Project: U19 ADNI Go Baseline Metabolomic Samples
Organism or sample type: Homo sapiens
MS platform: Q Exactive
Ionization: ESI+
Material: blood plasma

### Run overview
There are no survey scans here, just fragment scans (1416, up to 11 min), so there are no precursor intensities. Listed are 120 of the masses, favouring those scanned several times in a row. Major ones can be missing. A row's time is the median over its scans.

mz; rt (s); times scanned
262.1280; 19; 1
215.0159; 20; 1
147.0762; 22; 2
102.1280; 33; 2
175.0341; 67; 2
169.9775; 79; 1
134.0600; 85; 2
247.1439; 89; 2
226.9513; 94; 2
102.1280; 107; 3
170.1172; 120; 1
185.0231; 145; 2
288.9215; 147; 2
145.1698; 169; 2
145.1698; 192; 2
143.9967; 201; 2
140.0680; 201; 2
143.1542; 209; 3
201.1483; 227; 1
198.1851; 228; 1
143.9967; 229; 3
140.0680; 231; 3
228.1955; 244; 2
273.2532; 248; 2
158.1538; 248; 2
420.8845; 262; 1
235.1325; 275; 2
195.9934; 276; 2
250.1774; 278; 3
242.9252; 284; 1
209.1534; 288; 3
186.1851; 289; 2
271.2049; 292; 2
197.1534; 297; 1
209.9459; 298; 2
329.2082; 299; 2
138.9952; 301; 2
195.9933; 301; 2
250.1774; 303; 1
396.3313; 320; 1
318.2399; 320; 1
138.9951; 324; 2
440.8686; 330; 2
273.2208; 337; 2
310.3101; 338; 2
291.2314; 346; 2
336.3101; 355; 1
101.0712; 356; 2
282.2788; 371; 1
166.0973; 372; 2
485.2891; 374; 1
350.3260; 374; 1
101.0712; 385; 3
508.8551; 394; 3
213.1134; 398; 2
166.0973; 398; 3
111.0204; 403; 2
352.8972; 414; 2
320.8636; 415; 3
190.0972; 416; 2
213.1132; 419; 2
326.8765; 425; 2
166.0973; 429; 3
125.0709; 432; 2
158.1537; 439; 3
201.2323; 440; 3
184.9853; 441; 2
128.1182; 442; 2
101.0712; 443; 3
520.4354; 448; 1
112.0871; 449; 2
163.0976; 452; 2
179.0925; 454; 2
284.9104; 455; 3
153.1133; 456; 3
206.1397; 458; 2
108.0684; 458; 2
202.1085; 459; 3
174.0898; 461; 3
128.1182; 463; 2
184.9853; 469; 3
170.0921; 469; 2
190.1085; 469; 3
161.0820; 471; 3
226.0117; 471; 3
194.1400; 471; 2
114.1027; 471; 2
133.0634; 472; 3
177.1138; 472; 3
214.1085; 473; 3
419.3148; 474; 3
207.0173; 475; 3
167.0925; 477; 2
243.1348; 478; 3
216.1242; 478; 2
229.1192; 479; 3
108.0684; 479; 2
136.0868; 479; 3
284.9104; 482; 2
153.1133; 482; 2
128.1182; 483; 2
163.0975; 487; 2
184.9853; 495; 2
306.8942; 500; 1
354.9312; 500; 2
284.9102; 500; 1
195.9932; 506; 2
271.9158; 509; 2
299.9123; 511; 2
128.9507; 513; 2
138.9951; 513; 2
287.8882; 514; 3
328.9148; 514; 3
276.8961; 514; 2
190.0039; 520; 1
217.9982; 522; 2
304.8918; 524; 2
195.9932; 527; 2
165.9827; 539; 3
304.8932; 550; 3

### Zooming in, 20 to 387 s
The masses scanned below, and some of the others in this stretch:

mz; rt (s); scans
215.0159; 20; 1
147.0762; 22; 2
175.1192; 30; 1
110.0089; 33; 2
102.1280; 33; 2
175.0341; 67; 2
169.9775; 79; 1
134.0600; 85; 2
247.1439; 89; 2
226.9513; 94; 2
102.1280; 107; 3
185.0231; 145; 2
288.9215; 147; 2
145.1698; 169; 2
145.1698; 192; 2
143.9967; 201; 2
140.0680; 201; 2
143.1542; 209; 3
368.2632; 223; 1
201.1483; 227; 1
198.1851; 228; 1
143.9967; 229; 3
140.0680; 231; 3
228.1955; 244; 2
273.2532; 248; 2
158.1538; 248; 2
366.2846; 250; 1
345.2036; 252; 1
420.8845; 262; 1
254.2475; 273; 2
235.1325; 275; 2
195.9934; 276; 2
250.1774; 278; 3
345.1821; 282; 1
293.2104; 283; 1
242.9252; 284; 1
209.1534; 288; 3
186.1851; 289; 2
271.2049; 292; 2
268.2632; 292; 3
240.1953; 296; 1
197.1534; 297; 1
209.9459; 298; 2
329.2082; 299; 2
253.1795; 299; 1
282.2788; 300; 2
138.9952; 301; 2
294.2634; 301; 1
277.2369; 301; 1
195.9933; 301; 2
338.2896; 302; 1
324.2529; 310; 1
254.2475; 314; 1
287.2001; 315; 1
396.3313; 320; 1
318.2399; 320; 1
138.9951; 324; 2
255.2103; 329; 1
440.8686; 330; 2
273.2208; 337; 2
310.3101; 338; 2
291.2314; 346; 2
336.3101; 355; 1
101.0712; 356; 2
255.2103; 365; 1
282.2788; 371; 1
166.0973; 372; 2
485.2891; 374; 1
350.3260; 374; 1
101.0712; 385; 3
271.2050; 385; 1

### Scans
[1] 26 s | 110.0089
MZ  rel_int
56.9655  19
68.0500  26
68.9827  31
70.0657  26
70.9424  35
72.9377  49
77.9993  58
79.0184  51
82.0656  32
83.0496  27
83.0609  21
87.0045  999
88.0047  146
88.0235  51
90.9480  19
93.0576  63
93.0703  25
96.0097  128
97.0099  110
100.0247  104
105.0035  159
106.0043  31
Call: Reads as magnesium adduct ion (MgC3H4NO2+).

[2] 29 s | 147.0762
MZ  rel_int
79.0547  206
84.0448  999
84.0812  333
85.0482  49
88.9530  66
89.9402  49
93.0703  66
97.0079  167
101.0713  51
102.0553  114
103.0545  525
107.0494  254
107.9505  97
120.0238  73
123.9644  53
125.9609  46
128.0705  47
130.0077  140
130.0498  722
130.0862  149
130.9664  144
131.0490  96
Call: Likely Glutamine, NC(=O)CCC(N)C(=O)O (C5H10N2O3, [M+H]+).

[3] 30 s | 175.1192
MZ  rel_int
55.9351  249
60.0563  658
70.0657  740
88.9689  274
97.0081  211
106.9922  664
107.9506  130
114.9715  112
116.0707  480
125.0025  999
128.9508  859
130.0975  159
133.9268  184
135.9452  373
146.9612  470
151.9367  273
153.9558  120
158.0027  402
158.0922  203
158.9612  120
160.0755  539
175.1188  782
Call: Ion formula probably C6H15N4O2+. Some main peaks are unassigned, so the spectrum may be mixed.

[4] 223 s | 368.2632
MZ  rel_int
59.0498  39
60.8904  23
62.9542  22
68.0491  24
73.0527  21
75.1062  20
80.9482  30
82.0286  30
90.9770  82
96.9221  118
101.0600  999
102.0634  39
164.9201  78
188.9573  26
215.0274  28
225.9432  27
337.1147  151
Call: Formula candidates: C17H38NO7+, score 0.20. By mass alone: 101.0600 C5H9O2+.

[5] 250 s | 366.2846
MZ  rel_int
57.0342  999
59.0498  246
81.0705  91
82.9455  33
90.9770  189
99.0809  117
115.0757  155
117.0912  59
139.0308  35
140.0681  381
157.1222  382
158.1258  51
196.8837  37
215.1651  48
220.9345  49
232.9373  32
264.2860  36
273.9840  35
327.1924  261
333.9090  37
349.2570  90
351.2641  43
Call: Ion C18H40NO6+, likely [M+NH4]+ of C18H36O6; structure open. This scan alone may not settle the call.
Annotated peaks:
- 157.1222 = C9H17O2+
- 117.0912 = C6H13O2+
- 115.0757 = C6H11O2+
- 99.0809 = C6H11O+
- 81.0705 = C6H9+
- 59.0498 = C3H7O+
- 57.0342 = C3H5O+
Ranked candidates for C18H36O6 [M+NH4]+:
- 0.21 C=CCOCC(C)OCC(C)OCC(C)OCC(C)OCC(C)O
- 0.18 C=CCOC(C)COC(C)COC(C)COC(C)COC(C)CO
- 0.06 CC1COC(C)COC(C)COC(C)COC(C)COC(C)CO1
- 0.03 C=CCOCCCOCCCOCCCOCCCOCC(C)O
- 0.52 something else

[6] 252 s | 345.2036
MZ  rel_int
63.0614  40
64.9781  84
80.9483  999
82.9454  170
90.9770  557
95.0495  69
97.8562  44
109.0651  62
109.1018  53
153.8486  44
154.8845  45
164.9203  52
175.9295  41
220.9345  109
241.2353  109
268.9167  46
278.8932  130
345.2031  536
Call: By mass alone: 109.0651 C7H9O+, 95.0495 C6H7O+.

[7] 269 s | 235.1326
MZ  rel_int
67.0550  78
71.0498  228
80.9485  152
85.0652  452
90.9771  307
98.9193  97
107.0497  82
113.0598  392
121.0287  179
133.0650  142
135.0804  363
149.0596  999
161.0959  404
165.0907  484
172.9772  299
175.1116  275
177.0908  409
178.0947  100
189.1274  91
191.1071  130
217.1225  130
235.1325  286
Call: Ion C14H19O3+, likely [M+H]+ of C14H18O3; structure open.
Annotated peaks:
- 235.1325 = C14H19O3+ precursor
- 217.1225 = C14H17O2+ (loss of H2O)
- 191.1071 = C12H15O2+ (loss of C2H4O)
- 189.1274 = C13H17O+ (loss of CH2O2)
- 177.0908 = C11H13O2+ (loss of C3H6O)
- 175.1116 = C12H15O+ (loss of C2H4O2)
- 165.0907 = C10H13O2+ (loss of C4H6O)
- 161.0959 = C11H13O+ (loss of C3H6O2)
- 149.0596 = C9H9O2+ (loss of C5H10O)
- 135.0804 = C9H11O+
- 133.0650 = C9H9O+
- 121.0287 = C7H5O2+
- 113.0598 = C6H9O2+
- 107.0497 = C7H7O+
- 85.0652 = C5H9O+
- 71.0498 = C4H7O+
- 67.0550 = C5H7+
Ranked candidates for C14H18O3 [M+H]+:
- 0.36 1-(4-ethoxyphenyl)hexane-1,5-dione, CCOc1ccc(C(=O)CCCC(C)=O)cc1
- 0.64 something else

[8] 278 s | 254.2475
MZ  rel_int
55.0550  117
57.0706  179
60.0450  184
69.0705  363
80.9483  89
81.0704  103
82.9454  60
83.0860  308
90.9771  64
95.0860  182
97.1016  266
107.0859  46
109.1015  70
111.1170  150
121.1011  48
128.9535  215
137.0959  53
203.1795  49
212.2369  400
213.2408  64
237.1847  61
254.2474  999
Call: Composition C16H32NO+; not identified further.
Annotated peaks:
- 254.2474 = C16H32NO+ precursor
- 212.2369 = C14H30N+ (loss of C2H2O)
- 137.0959 = C9H13O+
- 121.1011 = C9H13+
- 111.1170 = C8H15+
- 109.1015 = C8H13+
- 107.0859 = C8H11+
- 97.1016 = C7H13+
- 95.0860 = C7H11+
- 83.0860 = C6H11+
- 81.0704 = C6H9+
- 69.0705 = C5H9+
- 60.0450 = C2H6NO+
- 57.0706 = C4H9+
- 55.0550 = C4H7+
Ranked candidates:
- 0.12 N-[(Z)-tetradec-9-enyl]acetamide, CCCCC=CCCCCCCCCNC(C)=O as [M+H]+
- 0.07 N-(3-hydroxytetradecan-2-yl)acetamide, CCCCCCCCCCCC(O)C(C)NC(C)=O as [M+H-H2O]+
- 0.81 something else

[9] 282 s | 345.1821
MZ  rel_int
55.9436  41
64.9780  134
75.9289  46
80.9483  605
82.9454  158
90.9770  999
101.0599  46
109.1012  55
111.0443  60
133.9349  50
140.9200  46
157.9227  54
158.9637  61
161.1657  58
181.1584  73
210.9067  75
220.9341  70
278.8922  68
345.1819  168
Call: By mass alone: 111.0443 C6H7O2+, 109.1012 C8H13+.

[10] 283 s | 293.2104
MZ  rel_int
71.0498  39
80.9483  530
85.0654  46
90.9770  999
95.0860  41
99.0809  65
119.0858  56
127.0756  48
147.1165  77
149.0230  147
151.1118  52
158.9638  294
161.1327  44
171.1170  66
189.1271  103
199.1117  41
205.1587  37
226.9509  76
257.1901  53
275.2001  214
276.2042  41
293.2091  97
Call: Ion formula probably C18H29O3+. May be an in-source fragment. Some main peaks are unassigned, so the spectrum may be mixed.

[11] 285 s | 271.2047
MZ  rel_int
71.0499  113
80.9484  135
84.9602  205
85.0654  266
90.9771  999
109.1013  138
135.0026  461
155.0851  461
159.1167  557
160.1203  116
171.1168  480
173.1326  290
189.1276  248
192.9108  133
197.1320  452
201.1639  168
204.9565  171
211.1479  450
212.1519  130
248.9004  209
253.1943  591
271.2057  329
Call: Ion formula probably C19H27O+. This spectrum alone may not be enough to confirm it.
Annotated peaks:
- 271.2057 = C19H27O+ precursor
- 211.1479 = C16H19+ (loss of C3H8O)
- 201.1639 = C15H21+ (loss of C4H6O)
- 197.1320 = C15H17+ (loss of C4H10O)
- 189.1276 = C13H17O+ (loss of C6H10)
- 173.1326 = C13H17+ (loss of C6H10O)
- 171.1168 = C13H15+
- 159.1167 = C12H15+
- 155.0851 = C12H11+
- 109.1013 = C8H13+
- 85.0654 = C5H9O+
- 71.0499 = C4H7O+

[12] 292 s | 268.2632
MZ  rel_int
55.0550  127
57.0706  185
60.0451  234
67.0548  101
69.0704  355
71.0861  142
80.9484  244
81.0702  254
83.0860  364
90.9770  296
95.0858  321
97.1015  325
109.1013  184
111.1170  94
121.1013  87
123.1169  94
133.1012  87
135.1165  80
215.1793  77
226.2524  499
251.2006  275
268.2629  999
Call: Composition C17H34NO+; not identified further.
Annotated peaks:
- 268.2629 = C17H34NO+ precursor
- 226.2524 = C15H32N+ (loss of C2H2O)
- 135.1165 = C10H15+
- 133.1012 = C10H13+
- 123.1169 = C9H15+
- 121.1013 = C9H13+
- 111.1170 = C8H15+
- 109.1013 = C8H13+
- 97.1015 = C7H13+
- 95.0858 = C7H11+
- 83.0860 = C6H11+
- 81.0702 = C6H9+
- 71.0861 = C5H11+
- 69.0704 = C5H9+
- 67.0548 = C5H7+
- 60.0451 = C2H6NO+
- 57.0706 = C4H9+
- 55.0550 = C4H7+

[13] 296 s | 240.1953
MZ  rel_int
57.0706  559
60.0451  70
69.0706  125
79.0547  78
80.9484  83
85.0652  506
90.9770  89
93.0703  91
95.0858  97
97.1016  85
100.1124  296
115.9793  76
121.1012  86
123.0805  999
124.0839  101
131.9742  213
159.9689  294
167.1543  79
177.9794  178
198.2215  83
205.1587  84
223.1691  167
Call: Composition C14H26NO2+; not identified further.
Annotated peaks:
- 223.1691 = C14H23O2+ (loss of NH3)
- 205.1587 = C14H21O+ (loss of H2O + NH3)
- 123.0805 = C8H11O+
- 121.1012 = C9H13+
- 97.1016 = C7H13+
- 95.0858 = C7H11+
- 93.0703 = C7H9+
- 85.0652 = C5H9O+
- 79.0547 = C6H7+
- 69.0706 = C5H9+
- 57.0706 = C4H9+

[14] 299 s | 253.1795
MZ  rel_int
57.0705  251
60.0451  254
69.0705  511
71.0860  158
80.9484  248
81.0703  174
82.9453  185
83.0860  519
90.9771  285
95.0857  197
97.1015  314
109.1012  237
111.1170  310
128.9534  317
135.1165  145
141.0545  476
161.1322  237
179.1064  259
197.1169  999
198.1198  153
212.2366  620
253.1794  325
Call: Ion C15H25O3+, likely [M+H]+ of C15H24O3; structure open.
Annotated peaks:
- 253.1794 = C15H25O3+ precursor
- 197.1169 = C11H17O3+ (loss of C4H8)
- 179.1064 = C11H15O2+ (loss of C4H10O)
- 161.1322 = C12H17+ (loss of C3H8O3)
- 141.0545 = C7H9O3+
- 135.1165 = C10H15+
- 111.1170 = C8H15+
- 109.1012 = C8H13+
- 97.1015 = C7H13+
- 95.0857 = C7H11+
- 83.0860 = C6H11+
- 81.0703 = C6H9+
- 71.0860 = C5H11+
- 69.0705 = C5H9+
- 57.0705 = C4H9+

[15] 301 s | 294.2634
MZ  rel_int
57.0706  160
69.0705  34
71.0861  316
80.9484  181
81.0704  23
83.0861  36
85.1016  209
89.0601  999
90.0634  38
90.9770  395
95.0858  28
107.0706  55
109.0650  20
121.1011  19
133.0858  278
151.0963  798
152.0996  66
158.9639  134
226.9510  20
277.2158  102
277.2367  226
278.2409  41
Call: Ion C15H36NO4+, likely [M+NH4]+ of C15H32O4; structure open.
Annotated peaks:
- 277.2367 = C15H33O4+ (loss of NH3)
- 151.0963 = C6H15O4+
- 107.0706 = C4H11O3+
- 85.1016 = C6H13+
- 71.0861 = C5H11+
- 57.0706 = C4H9+
Ranked candidates for C15H32O4 [M+NH4]+:
- 0.49 2-[2-(2-nonoxyethoxy)ethoxy]ethanol, CCCCCCCCCOCCOCCOCCO
- 0.04 2-[2-[2-(7-methyloctoxy)ethoxy]ethoxy]ethanol, CC(C)CCCCCCOCCOCCOCCO
- 0.04 2-[2-[2-(6-methyloctoxy)ethoxy]ethoxy]ethanol, CCC(C)CCCCCOCCOCCOCCO
- 0.43 something else

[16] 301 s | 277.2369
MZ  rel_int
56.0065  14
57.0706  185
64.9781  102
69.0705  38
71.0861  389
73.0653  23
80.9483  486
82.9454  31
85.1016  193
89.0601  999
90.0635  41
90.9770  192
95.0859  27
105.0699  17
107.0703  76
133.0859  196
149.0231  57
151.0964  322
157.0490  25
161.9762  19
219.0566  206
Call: Elutes with scan 15, and the two masses fit one molecule, C15H32O4, as [M+NH4]+ there and [M+H]+ here. [M+H]+ of C15H32O4; best candidate, uncertain: 2-[2-(2-nonoxyethoxy)ethoxy]ethanol, CCCCCCCCCOCCOCCOCCO.
Annotated peaks:
- 151.0964 = C6H15O4+
- 107.0703 = C4H11O3+
- 85.1016 = C6H13+
- 71.0861 = C5H11+
- 57.0706 = C4H9+
Ranked candidates for C15H32O4 [M+H]+:
- 0.70 2-[2-(2-nonoxyethoxy)ethoxy]ethanol, CCCCCCCCCOCCOCCOCCO
- 0.30 something else

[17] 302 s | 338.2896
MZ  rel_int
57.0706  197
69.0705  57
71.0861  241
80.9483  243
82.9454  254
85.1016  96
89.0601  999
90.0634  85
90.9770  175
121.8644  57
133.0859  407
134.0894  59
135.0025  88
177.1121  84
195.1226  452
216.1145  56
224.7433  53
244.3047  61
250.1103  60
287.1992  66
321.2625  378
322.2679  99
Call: Ion C17H40NO5+, likely [M+NH4]+ of C17H36O5; structure open.
Annotated peaks:
- 195.1226 = C8H19O5+
- 85.1016 = C6H13+
- 71.0861 = C5H11+
- 69.0705 = C5H9+
- 57.0706 = C4H9+
Ranked candidates for C17H36O5 [M+NH4]+:
- 0.29 2-[2-[2-(2-nonoxyethoxy)ethoxy]ethoxy]ethanol, CCCCCCCCCOCCOCCOCCOCCO
- 0.18 2-[2-[2-[2-(7-methyloctoxy)ethoxy]ethoxy]ethoxy]ethanol, CC(C)CCCCCCOCCOCCOCCOCCO
- 0.09 2-[2-[2-[2-(6-methyloctoxy)ethoxy]ethoxy]ethoxy]ethanol, CCC(C)CCCCCOCCOCCOCCOCCO
- 0.44 something else

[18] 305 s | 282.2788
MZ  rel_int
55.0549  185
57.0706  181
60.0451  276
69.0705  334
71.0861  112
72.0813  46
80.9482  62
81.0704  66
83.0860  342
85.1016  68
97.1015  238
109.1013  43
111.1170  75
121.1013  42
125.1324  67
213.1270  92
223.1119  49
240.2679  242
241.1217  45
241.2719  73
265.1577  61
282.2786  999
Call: Composition C18H36NO+; not identified further.
Annotated peaks:
- 282.2786 = C18H36NO+ precursor
- 240.2679 = C16H34N+ (loss of C2H2O)
- 125.1324 = C9H17+
- 121.1013 = C9H13+
- 111.1170 = C8H15+
- 109.1013 = C8H13+
- 97.1015 = C7H13+
- 85.1016 = C6H13+
- 83.0860 = C6H11+
- 81.0704 = C6H9+
- 72.0813 = C4H10N+
- 71.0861 = C5H11+
- 69.0705 = C5H9+
- 60.0451 = C2H6NO+
- 57.0706 = C4H9+
- 55.0549 = C4H7+
Ranked candidates:
- 0.44 N-[(E)-hexadec-2-enyl]acetamide, CCCCCCCCCCCCCC=CCNC(C)=O as [M+H]+
- 0.08 N-[(2S,3R)-3-hydroxyhexadecan-2-yl]acetamide, CCCCCCCCCCCCCC(O)C(C)NC(C)=O as [M+H-H2O]+
- 0.48 something else

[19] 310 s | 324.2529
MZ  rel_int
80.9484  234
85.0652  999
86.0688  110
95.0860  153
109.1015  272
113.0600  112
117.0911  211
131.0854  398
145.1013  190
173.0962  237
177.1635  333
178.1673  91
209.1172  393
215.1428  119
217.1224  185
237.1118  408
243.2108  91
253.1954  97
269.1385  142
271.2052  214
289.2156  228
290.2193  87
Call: Composition C19H34NO3+; not identified further.
Annotated peaks:
- 289.2156 = C19H29O2+ (loss of H2O + NH3)
- 271.2052 = C19H27O+ (loss of 2 H2O + NH3)
- 253.1954 = C19H25+
- 243.2108 = C18H27+
- 209.1172 = C12H17O3+
- 177.1635 = C13H21+
- 173.0962 = C12H13O+
- 145.1013 = C11H13+
- 131.0854 = C10H11+
- 117.0911 = C6H13O2+
- 113.0600 = C6H9O2+
- 109.1015 = C8H13+
- 95.0860 = C7H11+
- 85.0652 = C5H9O+

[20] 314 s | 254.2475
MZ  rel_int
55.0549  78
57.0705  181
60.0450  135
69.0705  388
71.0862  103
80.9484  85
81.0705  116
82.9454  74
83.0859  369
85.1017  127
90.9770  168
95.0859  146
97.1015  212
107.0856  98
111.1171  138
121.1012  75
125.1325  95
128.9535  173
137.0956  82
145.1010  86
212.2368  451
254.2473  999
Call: Composition C16H32NO+; not identified further.
Annotated peaks:
- 254.2473 = C16H32NO+ precursor
- 212.2368 = C14H30N+ (loss of C2H2O)
- 137.0956 = C9H13O+
- 125.1325 = C9H17+
- 121.1012 = C9H13+
- 111.1171 = C8H15+
- 107.0856 = C8H11+
- 97.1015 = C7H13+
- 95.0859 = C7H11+
- 85.1017 = C6H13+
- 83.0859 = C6H11+
- 81.0705 = C6H9+
- 71.0862 = C5H11+
- 69.0705 = C5H9+
- 60.0450 = C2H6NO+
- 57.0705 = C4H9+
- 55.0549 = C4H7+
Ranked candidates:
- 0.12 N-[(Z)-tetradec-9-enyl]acetamide, CCCCC=CCCCCCCCCNC(C)=O as [M+H]+
- 0.07 N-(3-hydroxytetradecan-2-yl)acetamide, CCCCCCCCCCCC(O)C(C)NC(C)=O as [M+H-H2O]+
- 0.81 something else

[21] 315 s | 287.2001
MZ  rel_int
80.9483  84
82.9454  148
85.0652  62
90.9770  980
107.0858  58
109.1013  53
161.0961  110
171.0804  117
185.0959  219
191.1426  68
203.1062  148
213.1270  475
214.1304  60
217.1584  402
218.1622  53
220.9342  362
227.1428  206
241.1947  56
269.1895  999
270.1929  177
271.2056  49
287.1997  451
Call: Ion C19H27O2+, likely [M+H]+ of C19H26O2; structure open.
Annotated peaks:
- 287.1997 = C19H27O2+ precursor
- 269.1895 = C19H25O+ (loss of H2O)
- 241.1947 = C18H25+ (loss of CH2O2)
- 227.1428 = C16H19O+ (loss of C3H8O)
- 217.1584 = C15H21O+ (loss of C4H6O)
- 213.1270 = C15H17O+ (loss of C4H10O)
- 203.1062 = C13H15O2+ (loss of C6H12)
- 191.1426 = C13H19O+ (loss of C6H8O)
- 185.0959 = C13H13O+
- 171.0804 = C12H11O+
- 161.0961 = C11H13O+
- 109.1013 = C8H13+
- 107.0858 = C8H11+
- 85.0652 = C5H9O+

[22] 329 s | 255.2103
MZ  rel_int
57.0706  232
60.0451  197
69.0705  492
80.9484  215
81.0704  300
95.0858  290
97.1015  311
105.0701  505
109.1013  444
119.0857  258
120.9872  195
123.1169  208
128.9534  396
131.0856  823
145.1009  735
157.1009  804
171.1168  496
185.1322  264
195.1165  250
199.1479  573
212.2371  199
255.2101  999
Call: Ion formula probably C19H27+.
Annotated peaks:
- 255.2101 = C19H27+ precursor
- 199.1479 = C15H19+ (loss of C4H8)
- 185.1322 = C14H17+ (loss of C5H10)
- 171.1168 = C13H15+ (loss of C6H12)
- 157.1009 = C12H13+ (loss of C7H14)
- 145.1009 = C11H13+
- 131.0856 = C10H11+
- 123.1169 = C9H15+
- 119.0857 = C9H11+
- 109.1013 = C8H13+
- 105.0701 = C8H9+
- 97.1015 = C7H13+
- 95.0858 = C7H11+
- 81.0704 = C6H9+
- 69.0705 = C5H9+
- 57.0706 = C4H9+

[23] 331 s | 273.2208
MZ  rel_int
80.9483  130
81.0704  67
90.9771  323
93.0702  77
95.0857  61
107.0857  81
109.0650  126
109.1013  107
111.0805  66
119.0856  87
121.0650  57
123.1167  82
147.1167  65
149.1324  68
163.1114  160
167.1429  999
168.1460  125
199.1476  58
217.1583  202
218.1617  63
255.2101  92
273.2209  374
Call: Ion C19H29O+, likely [M+H]+ of C19H28O; structure open.
Annotated peaks:
- 273.2209 = C19H29O+ precursor
- 255.2101 = C19H27+ (loss of H2O)
- 217.1583 = C15H21O+ (loss of C4H8)
- 199.1476 = C15H19+ (loss of C4H10O)
- 167.1429 = C11H19O+
- 163.1114 = C11H15O+
- 149.1324 = C11H17+
- 147.1167 = C11H15+
- 123.1167 = C9H15+
- 121.0650 = C8H9O+
- 119.0856 = C9H11+
- 111.0805 = C7H11O+
- 109.1013 = C8H13+
- 109.0650 = C7H9O+
- 107.0857 = C8H11+
- 95.0857 = C7H11+
- 93.0702 = C7H9+
- 81.0704 = C6H9+

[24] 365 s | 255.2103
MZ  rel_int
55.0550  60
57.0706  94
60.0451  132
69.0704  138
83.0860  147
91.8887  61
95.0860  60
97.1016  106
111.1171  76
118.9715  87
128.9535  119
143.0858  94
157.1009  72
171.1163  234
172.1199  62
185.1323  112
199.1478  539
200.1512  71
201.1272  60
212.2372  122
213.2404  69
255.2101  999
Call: Ion formula probably C19H27+. May be an in-source fragment.
Annotated peaks:
- 255.2101 = C19H27+ precursor
- 199.1478 = C15H19+ (loss of C4H8)
- 185.1323 = C14H17+ (loss of C5H10)
- 171.1163 = C13H15+ (loss of C6H12)
- 157.1009 = C12H13+ (loss of C7H14)
- 143.0858 = C11H11+
- 111.1171 = C8H15+
- 97.1016 = C7H13+
- 95.0860 = C7H11+
- 83.0860 = C6H11+
- 69.0704 = C5H9+
- 57.0706 = C4H9+
- 55.0550 = C4H7+

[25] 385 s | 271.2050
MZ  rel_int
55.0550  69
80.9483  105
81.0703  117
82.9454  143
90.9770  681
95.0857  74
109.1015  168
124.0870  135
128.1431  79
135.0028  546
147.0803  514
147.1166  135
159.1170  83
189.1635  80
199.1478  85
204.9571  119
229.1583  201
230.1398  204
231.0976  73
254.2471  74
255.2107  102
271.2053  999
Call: Ion formula probably C19H27O+. This spectrum alone may not be enough to confirm it.

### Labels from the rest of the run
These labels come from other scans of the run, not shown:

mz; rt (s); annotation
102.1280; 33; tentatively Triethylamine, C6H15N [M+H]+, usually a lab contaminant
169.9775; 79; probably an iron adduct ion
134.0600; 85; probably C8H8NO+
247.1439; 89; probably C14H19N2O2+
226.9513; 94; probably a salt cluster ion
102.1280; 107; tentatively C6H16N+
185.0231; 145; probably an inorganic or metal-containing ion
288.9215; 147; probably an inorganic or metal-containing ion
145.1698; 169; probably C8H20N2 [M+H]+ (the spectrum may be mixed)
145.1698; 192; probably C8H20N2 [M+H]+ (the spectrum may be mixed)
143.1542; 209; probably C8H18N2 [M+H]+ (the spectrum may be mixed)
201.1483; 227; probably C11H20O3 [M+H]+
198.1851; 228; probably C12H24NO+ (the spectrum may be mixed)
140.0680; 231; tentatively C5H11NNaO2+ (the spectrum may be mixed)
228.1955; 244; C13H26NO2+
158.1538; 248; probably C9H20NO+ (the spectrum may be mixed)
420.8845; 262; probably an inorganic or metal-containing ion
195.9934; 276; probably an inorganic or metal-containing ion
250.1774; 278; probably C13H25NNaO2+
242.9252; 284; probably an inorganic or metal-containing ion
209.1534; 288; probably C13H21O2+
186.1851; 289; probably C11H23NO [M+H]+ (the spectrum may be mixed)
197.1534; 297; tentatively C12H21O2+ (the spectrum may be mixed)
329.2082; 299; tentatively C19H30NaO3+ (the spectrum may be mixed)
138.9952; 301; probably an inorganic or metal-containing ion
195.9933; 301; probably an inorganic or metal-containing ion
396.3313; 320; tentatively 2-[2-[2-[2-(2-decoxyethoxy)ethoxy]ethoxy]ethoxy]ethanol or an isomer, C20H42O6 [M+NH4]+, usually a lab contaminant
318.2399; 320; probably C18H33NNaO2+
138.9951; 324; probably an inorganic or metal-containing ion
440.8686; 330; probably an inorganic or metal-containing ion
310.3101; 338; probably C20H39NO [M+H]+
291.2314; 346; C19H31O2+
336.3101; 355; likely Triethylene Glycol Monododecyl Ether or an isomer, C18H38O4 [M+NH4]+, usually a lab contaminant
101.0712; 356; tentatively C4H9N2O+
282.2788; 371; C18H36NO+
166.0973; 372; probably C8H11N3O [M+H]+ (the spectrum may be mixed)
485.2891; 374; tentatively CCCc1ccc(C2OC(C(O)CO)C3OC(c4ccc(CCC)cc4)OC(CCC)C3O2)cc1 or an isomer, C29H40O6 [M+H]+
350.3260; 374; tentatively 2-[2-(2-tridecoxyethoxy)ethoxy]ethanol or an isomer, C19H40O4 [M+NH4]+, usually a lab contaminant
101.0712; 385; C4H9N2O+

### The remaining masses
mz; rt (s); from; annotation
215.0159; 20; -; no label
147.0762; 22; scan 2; likely Glutamine, C5H10N2O3 [M+H]+
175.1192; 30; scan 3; tentatively C6H15N4O2+ (the spectrum may be mixed)
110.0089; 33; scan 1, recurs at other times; probably a magnesium adduct ion (perhaps background, or a peak's tail)
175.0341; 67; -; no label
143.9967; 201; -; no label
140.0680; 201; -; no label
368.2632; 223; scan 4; no label
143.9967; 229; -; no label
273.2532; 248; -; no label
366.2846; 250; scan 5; probably C18H36O6 [M+NH4]+
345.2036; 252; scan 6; no label
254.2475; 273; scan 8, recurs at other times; C16H32NO+ (perhaps background, or a peak's tail)
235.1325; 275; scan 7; probably C14H18O3 [M+H]+
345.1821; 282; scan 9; no label
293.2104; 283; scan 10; tentatively C18H29O3+ (the spectrum may be mixed)
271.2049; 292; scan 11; tentatively C19H27O+
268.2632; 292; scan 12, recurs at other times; C17H34NO+ (perhaps background, or a peak's tail)
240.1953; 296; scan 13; C14H26NO2+
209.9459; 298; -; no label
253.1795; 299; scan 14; probably C15H24O3 [M+H]+
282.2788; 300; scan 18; C18H36NO+
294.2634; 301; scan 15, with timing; probably [M+NH4]+ of the molecule that gives 277.2369 (tentatively 2-[2-(2-nonoxyethoxy)ethoxy]ethanol), usually a lab contaminant
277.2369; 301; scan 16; tentatively 2-[2-(2-nonoxyethoxy)ethoxy]ethanol, C15H32O4 [M+H]+, usually a lab contaminant
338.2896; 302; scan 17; probably C17H36O5 [M+NH4]+
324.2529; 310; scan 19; C19H34NO3+
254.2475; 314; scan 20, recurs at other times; C16H32NO+ (perhaps background, or a peak's tail)
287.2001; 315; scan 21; probably C19H26O2 [M+H]+
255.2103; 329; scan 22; tentatively C19H27+
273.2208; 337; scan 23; probably C19H28O [M+H]+
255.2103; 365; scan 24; tentatively C19H27+
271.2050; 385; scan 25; tentatively C19H27O+

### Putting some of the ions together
- At 301 s, 2 masses probably come from one molecule, tentatively 2-[2-(2-nonoxyethoxy)ethoxy]ethanol (C15H32O4), usually a lab contaminant: 277.2369 [M+H]+ and 294.2634 [M+NH4]+.